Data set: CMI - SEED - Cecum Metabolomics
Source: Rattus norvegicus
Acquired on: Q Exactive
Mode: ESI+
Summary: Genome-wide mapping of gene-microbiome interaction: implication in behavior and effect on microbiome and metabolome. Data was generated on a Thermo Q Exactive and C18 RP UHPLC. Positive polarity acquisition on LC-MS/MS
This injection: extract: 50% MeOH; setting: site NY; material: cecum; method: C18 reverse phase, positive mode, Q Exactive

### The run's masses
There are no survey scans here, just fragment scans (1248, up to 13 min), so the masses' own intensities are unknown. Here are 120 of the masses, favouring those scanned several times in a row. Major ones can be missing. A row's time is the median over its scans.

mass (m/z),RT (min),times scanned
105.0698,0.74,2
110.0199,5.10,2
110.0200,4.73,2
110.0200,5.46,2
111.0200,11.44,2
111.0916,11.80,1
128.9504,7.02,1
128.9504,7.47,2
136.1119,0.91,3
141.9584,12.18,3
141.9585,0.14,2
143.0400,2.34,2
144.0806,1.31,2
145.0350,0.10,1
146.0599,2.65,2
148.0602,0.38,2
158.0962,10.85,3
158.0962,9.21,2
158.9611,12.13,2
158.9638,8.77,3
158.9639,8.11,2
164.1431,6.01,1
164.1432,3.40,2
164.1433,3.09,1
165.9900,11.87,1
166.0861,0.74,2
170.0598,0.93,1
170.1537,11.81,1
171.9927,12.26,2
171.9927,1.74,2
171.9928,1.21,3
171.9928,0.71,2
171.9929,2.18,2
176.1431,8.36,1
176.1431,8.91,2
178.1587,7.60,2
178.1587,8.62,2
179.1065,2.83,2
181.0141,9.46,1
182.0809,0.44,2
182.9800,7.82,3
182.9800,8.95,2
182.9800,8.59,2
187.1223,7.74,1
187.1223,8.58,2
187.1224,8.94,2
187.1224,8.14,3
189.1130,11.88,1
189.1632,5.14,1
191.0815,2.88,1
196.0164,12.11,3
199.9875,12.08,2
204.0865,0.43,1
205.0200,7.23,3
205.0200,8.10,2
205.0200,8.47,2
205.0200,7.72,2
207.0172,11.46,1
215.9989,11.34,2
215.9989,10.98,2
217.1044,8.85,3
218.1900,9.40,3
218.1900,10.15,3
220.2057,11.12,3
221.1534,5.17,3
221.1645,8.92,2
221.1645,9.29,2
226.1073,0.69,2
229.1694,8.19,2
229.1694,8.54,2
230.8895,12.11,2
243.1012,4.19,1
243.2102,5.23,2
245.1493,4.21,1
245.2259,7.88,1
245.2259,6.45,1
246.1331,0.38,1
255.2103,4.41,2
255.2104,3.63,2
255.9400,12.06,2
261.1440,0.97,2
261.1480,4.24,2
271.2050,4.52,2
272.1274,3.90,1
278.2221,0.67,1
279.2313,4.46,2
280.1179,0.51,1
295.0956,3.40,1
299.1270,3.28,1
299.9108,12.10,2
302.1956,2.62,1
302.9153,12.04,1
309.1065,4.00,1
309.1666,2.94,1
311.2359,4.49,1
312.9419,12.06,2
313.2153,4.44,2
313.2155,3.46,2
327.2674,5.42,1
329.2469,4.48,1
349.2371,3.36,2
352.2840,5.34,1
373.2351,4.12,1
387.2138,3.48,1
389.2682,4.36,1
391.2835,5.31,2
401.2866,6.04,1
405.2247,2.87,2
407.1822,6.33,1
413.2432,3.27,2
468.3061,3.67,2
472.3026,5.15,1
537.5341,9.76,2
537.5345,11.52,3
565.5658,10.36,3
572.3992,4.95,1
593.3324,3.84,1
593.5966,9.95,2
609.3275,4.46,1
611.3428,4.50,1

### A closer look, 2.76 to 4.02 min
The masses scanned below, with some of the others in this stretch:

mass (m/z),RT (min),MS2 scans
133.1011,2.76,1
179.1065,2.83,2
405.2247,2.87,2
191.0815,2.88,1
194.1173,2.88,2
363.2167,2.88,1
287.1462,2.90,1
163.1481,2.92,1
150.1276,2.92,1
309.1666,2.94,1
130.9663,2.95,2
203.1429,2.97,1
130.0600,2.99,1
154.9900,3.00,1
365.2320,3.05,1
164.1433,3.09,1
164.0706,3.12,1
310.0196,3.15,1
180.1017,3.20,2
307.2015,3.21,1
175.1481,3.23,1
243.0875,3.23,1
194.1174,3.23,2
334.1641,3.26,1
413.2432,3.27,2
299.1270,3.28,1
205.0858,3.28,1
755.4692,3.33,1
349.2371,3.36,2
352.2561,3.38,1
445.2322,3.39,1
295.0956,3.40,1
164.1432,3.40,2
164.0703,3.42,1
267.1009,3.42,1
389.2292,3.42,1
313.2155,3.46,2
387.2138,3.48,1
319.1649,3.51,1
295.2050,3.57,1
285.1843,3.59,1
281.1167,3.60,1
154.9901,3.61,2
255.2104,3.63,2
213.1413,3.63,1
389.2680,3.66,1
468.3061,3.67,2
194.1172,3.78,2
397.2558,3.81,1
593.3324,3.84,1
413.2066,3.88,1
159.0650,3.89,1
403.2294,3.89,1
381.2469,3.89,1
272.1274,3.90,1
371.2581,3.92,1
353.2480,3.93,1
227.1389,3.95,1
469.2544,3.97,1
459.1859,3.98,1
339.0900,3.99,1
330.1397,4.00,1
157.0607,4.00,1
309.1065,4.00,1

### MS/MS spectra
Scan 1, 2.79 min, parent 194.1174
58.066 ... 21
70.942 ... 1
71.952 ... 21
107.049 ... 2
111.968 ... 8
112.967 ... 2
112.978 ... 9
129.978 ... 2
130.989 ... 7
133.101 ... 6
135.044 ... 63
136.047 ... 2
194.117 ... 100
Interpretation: Ion C11H16NO2+, likely [M]+ of C11H16NO2; structure open. Confidence 0.81.
Peak assignments:
194.117 C11H16NO2+ precursor
135.044 C8H7O2+
133.101 C10H13+
58.066 C3H8N+
Ranked candidates for C11H16NO2 [M]+:
0.48 (4-carboxyphenyl)methyl-trimethylazanium, C[N+](C)(C)Cc1ccc(C(=O)O)cc1
0.03 (3-carboxyphenyl)methyl-trimethylazanium, C[N+](C)(C)Cc1cccc(C(=O)O)c1
0.49 none of these

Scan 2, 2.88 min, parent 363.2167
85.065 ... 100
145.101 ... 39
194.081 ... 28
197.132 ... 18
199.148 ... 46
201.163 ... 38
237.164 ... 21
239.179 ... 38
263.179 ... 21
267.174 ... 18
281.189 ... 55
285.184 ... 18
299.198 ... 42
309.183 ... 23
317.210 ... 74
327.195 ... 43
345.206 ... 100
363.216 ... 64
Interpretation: Ion C21H31O5+, likely [M+H]+ of C21H30O5; structure open. Confidence 0.91.
Peak assignments:
363.216 C21H31O5+ precursor
345.206 C21H29O4+
327.195 C21H27O3+
317.210 C20H29O3+
285.184 C19H25O2+
281.189 C20H25O+
267.174 C19H23O+
263.179 C20H23+
239.179 C18H23+
237.164 C18H21+
201.163 C15H21+
199.148 C15H19+
197.132 C15H17+
145.101 C11H13+
85.065 C5H9O+
Ranked candidates for C21H30O5 [M+H]+:
0.10 5beta-Dihydroaldosterone, CC12CCC(=O)CC1CCC1C2C(O)CC2(C=O)C(C(=O)CO)CCC12
0.05 CC(=O)C1CCC2C3CCC4CC(=O)CCC4(C)C3C(O)CC12C(=O)O
0.85 none of these

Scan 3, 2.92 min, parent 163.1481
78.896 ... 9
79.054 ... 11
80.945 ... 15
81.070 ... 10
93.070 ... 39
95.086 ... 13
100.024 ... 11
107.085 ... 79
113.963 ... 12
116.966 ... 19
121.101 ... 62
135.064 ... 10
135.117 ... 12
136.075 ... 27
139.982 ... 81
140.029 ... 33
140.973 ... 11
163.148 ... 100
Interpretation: Ion formula C12H19+; adduct and structure open. A better scan would help confirm this.

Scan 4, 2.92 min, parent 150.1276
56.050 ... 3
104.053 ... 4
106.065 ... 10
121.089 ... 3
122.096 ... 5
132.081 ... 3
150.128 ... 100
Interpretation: Ion formula C10H16N+; adduct and structure open. Confidence 1.00.
Peak assignments:
150.128 C10H16N+ precursor
122.096 C8H12N+
121.089 C8H11N+•
106.065 C7H8N+
56.050 C3H6N+

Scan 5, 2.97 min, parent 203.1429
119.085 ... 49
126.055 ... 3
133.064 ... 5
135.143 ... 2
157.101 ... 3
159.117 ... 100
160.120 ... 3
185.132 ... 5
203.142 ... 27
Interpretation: Ion formula C14H19O+; adduct and structure open. Confidence 0.99.
Peak assignments:
203.142 C14H19O+ precursor
185.132 C14H17+
159.117 C12H15+
133.064 C9H9O+
119.085 C9H11+

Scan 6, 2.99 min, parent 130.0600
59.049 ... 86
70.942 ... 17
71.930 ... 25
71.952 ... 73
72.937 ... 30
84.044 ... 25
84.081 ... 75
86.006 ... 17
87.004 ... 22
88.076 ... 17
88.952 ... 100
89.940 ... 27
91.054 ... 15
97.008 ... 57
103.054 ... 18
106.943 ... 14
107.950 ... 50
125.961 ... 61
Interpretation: Small ions: 84.044 C4H6NO+, 59.049 C3H7O+. Possible markers: 84.044 (glutamate or glutamine fragment).

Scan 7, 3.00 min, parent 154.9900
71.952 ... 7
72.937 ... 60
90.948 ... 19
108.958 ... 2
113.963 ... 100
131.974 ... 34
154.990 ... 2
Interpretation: Reads as inorganic or metal-containing ion. Confidence 0.80.

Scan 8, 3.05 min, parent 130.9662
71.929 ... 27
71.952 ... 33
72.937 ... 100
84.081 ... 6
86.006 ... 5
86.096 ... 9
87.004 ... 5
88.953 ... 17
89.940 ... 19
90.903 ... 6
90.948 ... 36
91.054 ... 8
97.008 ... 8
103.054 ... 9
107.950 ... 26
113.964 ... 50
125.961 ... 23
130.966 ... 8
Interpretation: Reads as inorganic or metal-containing ion. Confidence 0.80.

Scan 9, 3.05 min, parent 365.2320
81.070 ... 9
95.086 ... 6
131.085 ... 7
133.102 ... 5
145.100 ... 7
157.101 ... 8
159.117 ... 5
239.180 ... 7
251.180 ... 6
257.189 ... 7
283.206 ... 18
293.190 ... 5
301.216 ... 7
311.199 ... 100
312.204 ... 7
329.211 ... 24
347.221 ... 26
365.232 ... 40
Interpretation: Ion C21H33O5+, likely [M+H]+ of C21H32O5; structure open. Confidence 0.83.
Peak assignments:
365.232 C21H33O5+ precursor
347.221 C21H31O4+
329.211 C21H29O3+
311.199 C21H27O2+
301.216 C20H29O2+
293.190 C21H25O+
283.206 C20H27O+
257.189 C18H25O+
251.180 C19H23+
239.180 C18H23+
159.117 C12H15+
157.101 C12H13+
145.100 C11H13+
133.102 C10H13+
131.085 C10H11+
95.086 C7H11+
81.070 C6H9+
Ranked candidates for C21H32O5 [M+H]+:
0.27 3a,11b,21-Trihydroxy-20-oxo-5b-pregnan-18-al, CC12CCC(O)CC1CCC1C2C(O)CC2(C=O)C(C(=O)CO)CCC12
0.16 Tetrahydrocortisone, CC12CCC(O)CC1CCC1C2C(=O)CC2(C)C1CCC2(O)C(=O)CO
0.05 Tetrahydroaldosterone, CC12CCC(O)CC1CCC1C2C2CC3(C(O)O2)C(C(=O)CO)CCC13
0.52 none of these

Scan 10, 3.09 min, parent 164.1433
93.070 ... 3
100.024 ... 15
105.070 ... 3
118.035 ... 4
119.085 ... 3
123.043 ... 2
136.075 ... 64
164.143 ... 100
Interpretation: Ion formula C11H18N+; adduct and structure open.

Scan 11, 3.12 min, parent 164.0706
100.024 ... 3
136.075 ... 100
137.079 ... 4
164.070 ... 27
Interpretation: Ion formula C9H10NO2+; adduct and structure open. A better scan would help confirm this. Confidence 0.91.
Peak assignments:
164.070 C9H10NO2+ precursor
136.075 C8H10NO+

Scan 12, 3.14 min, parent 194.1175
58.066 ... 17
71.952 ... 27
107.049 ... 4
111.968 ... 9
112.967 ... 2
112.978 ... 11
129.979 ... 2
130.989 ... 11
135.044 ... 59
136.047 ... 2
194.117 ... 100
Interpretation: Ion C11H16NO2+, likely [M]+ of C11H16NO2; structure open. Confidence 0.81.
Peak assignments:
194.117 C11H16NO2+ precursor
135.044 C8H7O2+
107.049 C7H7O+
58.066 C3H8N+
Ranked candidates for C11H16NO2 [M]+:
0.48 (4-carboxyphenyl)methyl-trimethylazanium, C[N+](C)(C)Cc1ccc(C(=O)O)cc1
0.03 (3-carboxyphenyl)methyl-trimethylazanium, C[N+](C)(C)Cc1cccc(C(=O)O)c1
0.49 none of these

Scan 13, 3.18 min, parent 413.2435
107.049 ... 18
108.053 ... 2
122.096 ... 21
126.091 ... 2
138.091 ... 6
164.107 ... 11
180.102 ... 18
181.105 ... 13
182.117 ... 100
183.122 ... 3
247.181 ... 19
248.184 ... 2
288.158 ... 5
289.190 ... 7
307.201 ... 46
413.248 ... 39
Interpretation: Ion formula probably C24H33N2O4+. Confidence 0.79.
Peak assignments:
413.248 C24H33N2O4+ precursor
307.201 C17H27N2O3+
289.190 C17H25N2O2+
247.181 C15H23N2O+
182.117 C10H16NO2+
180.102 C10H14NO2+
164.107 C10H14NO+
138.091 C8H12NO+
122.096 C8H12N+
107.049 C7H7O+

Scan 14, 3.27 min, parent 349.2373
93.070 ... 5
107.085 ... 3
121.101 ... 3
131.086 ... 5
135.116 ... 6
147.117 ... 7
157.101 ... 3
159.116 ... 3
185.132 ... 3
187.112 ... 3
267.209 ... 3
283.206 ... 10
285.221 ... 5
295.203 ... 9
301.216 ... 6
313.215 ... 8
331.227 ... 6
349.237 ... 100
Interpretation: [M+H]+ of C21H32O4; a weak lead is Alfadolone, CC12CC(=O)C3C(CCC4CC(O)CCC43C)C1CCC2C(=O)CO or something close to it. Confidence 0.64.
Peak assignments:
349.237 C21H33O4+ precursor
331.227 C21H31O3+
313.215 C21H29O2+
301.216 C20H29O2+
285.221 C20H29O+
283.206 C20H27O+
187.112 C13H15O+
185.132 C14H17+
159.116 C12H15+
157.101 C12H13+
147.117 C11H15+
135.116 C10H15+
131.086 C10H11+
121.101 C9H13+
107.085 C8H11+
93.070 C7H9+
Ranked candidates for C21H32O4 [M+H]+:
0.42 Alfadolone, CC12CC(=O)C3C(CCC4CC(O)CCC43C)C1CCC2C(=O)CO
0.14 CC(=O)C1(O)CCC2C3CCC4CC(O)CCC4(C)C3C(=O)CC21C
0.09 CC12CCCCC1CCC1C2C2CC3(C(O)O2)C(C(=O)CO)CCC13
0.04 CC12CCC(O)CC1CCC1C2CCC2(C)C1CC1OC12C(=O)CO
0.04 CC12CC3OC34C(CCC3CCCCC34C)C1CCC2(O)C(=O)CO
0.27 none of these

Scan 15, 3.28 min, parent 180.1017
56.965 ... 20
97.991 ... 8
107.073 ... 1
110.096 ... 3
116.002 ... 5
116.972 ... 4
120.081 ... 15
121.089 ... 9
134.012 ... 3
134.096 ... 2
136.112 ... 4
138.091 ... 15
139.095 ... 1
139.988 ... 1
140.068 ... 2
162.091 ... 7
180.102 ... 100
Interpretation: Ion formula C10H14NO2+; adduct and structure open. Confidence 0.99.
Peak assignments:
180.102 C10H14NO2+ precursor
162.091 C10H12NO+
138.091 C8H12NO+
136.112 C9H14N+
134.096 C9H12N+
121.089 C8H11N+•
120.081 C8H10N+
110.096 C7H12N+

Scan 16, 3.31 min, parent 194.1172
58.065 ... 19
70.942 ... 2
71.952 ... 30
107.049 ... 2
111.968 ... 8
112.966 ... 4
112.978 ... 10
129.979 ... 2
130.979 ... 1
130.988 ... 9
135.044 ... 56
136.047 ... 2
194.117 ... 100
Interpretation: Ion C11H16NO2+, likely [M]+ of C11H16NO2; structure open. Confidence 0.81.
Peak assignments:
194.117 C11H16NO2+ precursor
135.044 C8H7O2+
58.065 C3H8N+
Ranked candidates for C11H16NO2 [M]+:
0.48 (4-carboxyphenyl)methyl-trimethylazanium, C[N+](C)(C)Cc1ccc(C(=O)O)cc1
0.03 (3-carboxyphenyl)methyl-trimethylazanium, C[N+](C)(C)Cc1cccc(C(=O)O)c1
0.49 none of these

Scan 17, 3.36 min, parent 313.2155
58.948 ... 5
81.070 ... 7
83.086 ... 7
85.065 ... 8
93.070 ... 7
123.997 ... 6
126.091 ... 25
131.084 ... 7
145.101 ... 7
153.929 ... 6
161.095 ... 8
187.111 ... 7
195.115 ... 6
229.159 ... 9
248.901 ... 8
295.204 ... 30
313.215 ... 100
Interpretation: Ion C21H29O2+, likely [M+H]+ of C21H28O2; structure open. Confidence 0.86.
Peak assignments:
313.215 C21H29O2+ precursor
295.204 C21H27O+
229.159 C16H21O+
187.111 C13H15O+
161.095 C11H13O+
145.101 C11H13+
93.070 C7H9+
85.065 C5H9O+
83.086 C6H11+
81.070 C6H9+
Ranked candidates:
0.33 dydrogesterone, CC(=O)C1CCC2C3C=CC4=CC(=O)CCC4(C)C3CCC12C as [M+H]+
0.07 6beta-hydroxyprogesterone, CC(=O)C1CCC2C3CC(O)C4=CC(=O)CCC4(C)C3CCC12C as [M+H-H2O]+
0.04 CC(=O)C1CCC2C3CCC4=C(C(C)=CC(=O)C4)C3CCC12C as [M+H]+
0.56 none of these

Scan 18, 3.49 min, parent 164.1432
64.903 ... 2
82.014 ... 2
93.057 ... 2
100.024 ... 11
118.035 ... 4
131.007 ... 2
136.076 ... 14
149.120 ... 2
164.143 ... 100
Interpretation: Ion formula C11H18N+; adduct and structure open. A better scan would help confirm this.

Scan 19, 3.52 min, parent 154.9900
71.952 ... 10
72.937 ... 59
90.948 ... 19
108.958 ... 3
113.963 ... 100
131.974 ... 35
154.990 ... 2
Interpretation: Reads as inorganic or metal-containing ion. Confidence 0.80.

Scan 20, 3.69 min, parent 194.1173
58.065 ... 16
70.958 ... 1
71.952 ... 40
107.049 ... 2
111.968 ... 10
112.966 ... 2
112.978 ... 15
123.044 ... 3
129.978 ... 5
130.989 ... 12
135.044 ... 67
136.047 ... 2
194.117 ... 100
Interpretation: Ion C11H16NO2+, likely [M]+ of C11H16NO2; structure open. Confidence 0.81.
Peak assignments:
194.117 C11H16NO2+ precursor
135.044 C8H7O2+
123.044 C7H7O2+
58.065 C3H8N+
Ranked candidates for C11H16NO2 [M]+:
0.48 (4-carboxyphenyl)methyl-trimethylazanium, C[N+](C)(C)Cc1ccc(C(=O)O)cc1
0.03 (3-carboxyphenyl)methyl-trimethylazanium, C[N+](C)(C)Cc1cccc(C(=O)O)c1
0.49 none of these

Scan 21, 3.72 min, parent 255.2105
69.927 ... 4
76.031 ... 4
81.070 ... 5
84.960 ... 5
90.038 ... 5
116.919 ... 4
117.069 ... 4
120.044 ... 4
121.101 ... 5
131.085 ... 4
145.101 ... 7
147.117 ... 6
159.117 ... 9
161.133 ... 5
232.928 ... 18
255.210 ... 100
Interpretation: Ion formula probably C19H27+. Confidence 0.70.
Peak assignments:
255.210 C19H27+ precursor
161.133 C12H17+
159.117 C12H15+
147.117 C11H15+
145.101 C11H13+
131.085 C10H11+
121.101 C9H13+
117.069 C9H9+
81.070 C6H9+
76.031 C6H4+•

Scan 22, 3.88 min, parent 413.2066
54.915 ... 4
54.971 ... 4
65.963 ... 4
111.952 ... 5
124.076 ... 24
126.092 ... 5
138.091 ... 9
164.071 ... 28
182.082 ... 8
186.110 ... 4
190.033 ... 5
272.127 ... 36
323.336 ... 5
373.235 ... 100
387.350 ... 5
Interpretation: Small ions: 138.091 C8H12NO+, 124.076 C7H10NO+.

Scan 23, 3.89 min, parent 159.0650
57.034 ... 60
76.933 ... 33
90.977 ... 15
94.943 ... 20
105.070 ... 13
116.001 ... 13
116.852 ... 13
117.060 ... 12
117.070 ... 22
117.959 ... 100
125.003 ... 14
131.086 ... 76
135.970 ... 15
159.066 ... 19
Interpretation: Reads as inorganic or metal-containing ion. A better scan would help confirm this. Confidence 0.78.

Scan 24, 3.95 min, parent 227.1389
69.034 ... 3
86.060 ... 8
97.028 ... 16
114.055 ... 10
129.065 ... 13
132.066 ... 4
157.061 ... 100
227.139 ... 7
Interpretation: Tentatively pentobarbital, CCCC(C)C1(CC)C(=O)NC(=O)NC1=O (C11H18N2O3, [M+H]+). Confidence 0.56. Class: Azolidines.
Peak assignments:
227.139 C11H19N2O3+ precursor
157.061 C6H9N2O3+
129.065 C5H9N2O2+
114.055 C5H8NO2+
97.028 C5H5O2+
86.060 C4H8NO+
Ranked candidates for C11H18N2O3 [M+H]+:
0.56 pentobarbital, CCCC(C)C1(CC)C(=O)NC(=O)NC1=O
0.06 5-ethyl-5-pentan-3-yl-1,3-diazinane-2,4,6-trione, CCC(CC)C1(CC)C(=O)NC(=O)NC1=O
0.06 Amobarbital, CCC1(CCC(C)C)C(=O)N=C(O)NC1=O
0.05 5-ethyl-1-pentan-2-yl-1,3-diazinane-2,4,6-trione, CCCC(C)N1C(=O)NC(=O)C(CC)C1=O
0.27 none of these

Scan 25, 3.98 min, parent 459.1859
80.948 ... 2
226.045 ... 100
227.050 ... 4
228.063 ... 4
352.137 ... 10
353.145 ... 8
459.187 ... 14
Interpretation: Ranked ion formulas (unconfirmed): C22H27N4O7+, score 0.27.

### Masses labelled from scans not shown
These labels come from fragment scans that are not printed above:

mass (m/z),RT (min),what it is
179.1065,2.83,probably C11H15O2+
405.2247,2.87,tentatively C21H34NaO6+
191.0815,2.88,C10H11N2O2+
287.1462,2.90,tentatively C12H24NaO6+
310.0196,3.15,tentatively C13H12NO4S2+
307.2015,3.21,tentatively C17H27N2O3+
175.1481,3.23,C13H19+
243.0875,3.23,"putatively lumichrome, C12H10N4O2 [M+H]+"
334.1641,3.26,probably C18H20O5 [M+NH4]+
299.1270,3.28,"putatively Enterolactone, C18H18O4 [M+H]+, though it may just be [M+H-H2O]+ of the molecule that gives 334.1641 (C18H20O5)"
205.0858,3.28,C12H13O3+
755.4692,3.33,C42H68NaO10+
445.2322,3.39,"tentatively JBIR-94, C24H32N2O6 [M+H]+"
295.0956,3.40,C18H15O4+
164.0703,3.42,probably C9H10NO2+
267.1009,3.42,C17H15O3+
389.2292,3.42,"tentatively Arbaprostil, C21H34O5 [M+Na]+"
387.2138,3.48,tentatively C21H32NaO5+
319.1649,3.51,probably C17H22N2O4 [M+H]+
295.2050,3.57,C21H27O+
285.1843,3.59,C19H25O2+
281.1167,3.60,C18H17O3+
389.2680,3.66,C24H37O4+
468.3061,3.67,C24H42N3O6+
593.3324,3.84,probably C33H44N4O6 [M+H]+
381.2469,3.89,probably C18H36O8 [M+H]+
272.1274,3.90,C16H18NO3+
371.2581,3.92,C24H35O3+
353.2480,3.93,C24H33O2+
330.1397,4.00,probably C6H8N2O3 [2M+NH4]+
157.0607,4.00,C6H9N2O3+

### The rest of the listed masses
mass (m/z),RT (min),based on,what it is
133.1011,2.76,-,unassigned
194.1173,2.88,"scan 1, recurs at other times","probably C11H16NO2 [M]+ (perhaps background, or a peak's tail)"
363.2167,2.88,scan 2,probably C21H30O5 [M+H]+
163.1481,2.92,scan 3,probably C12H19+
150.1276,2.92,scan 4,C10H16N+
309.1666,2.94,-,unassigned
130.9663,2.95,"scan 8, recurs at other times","probably an inorganic or metal-containing ion (perhaps background, or a peak's tail)"
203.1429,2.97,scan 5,C14H19O+
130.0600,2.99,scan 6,unassigned
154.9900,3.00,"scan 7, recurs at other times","probably an inorganic or metal-containing ion (perhaps background, or a peak's tail)"
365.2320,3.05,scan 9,probably C21H32O5 [M+H]+
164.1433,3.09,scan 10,probably C11H18N+
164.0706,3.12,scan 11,probably C9H10NO2+
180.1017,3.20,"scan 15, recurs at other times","C10H14NO2+ (perhaps background, or a peak's tail)"
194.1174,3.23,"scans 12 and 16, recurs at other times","probably C11H16NO2 [M]+ (perhaps background, or a peak's tail)"
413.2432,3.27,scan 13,tentatively C24H33N2O4+
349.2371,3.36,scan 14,"tentatively Alfadolone or an isomer, C21H32O4 [M+H]+"
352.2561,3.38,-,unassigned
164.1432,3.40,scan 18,probably C11H18N+
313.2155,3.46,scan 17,probably C21H28O2 [M+H]+
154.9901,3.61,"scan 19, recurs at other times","probably an inorganic or metal-containing ion (perhaps background, or a peak's tail)"
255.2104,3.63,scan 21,tentatively C19H27+
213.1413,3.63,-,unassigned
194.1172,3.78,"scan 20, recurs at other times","probably C11H16NO2 [M]+ (perhaps background, or a peak's tail)"
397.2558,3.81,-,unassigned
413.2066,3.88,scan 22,unassigned
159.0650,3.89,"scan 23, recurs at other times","probably an inorganic or metal-containing ion (perhaps background, or a peak's tail)"
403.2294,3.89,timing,probably [M+Na]+ of the molecule that gives 381.2469 (C18H36O8)
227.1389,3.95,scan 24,"tentatively pentobarbital, C11H18N2O3 [M+H]+"
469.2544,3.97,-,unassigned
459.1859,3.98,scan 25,unassigned
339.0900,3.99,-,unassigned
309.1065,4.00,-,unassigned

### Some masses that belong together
- At 3.89 min, 2 masses probably come from one molecule, C18H36O8: 381.2469 [M+H]+ and 403.2294 [M+Na]+.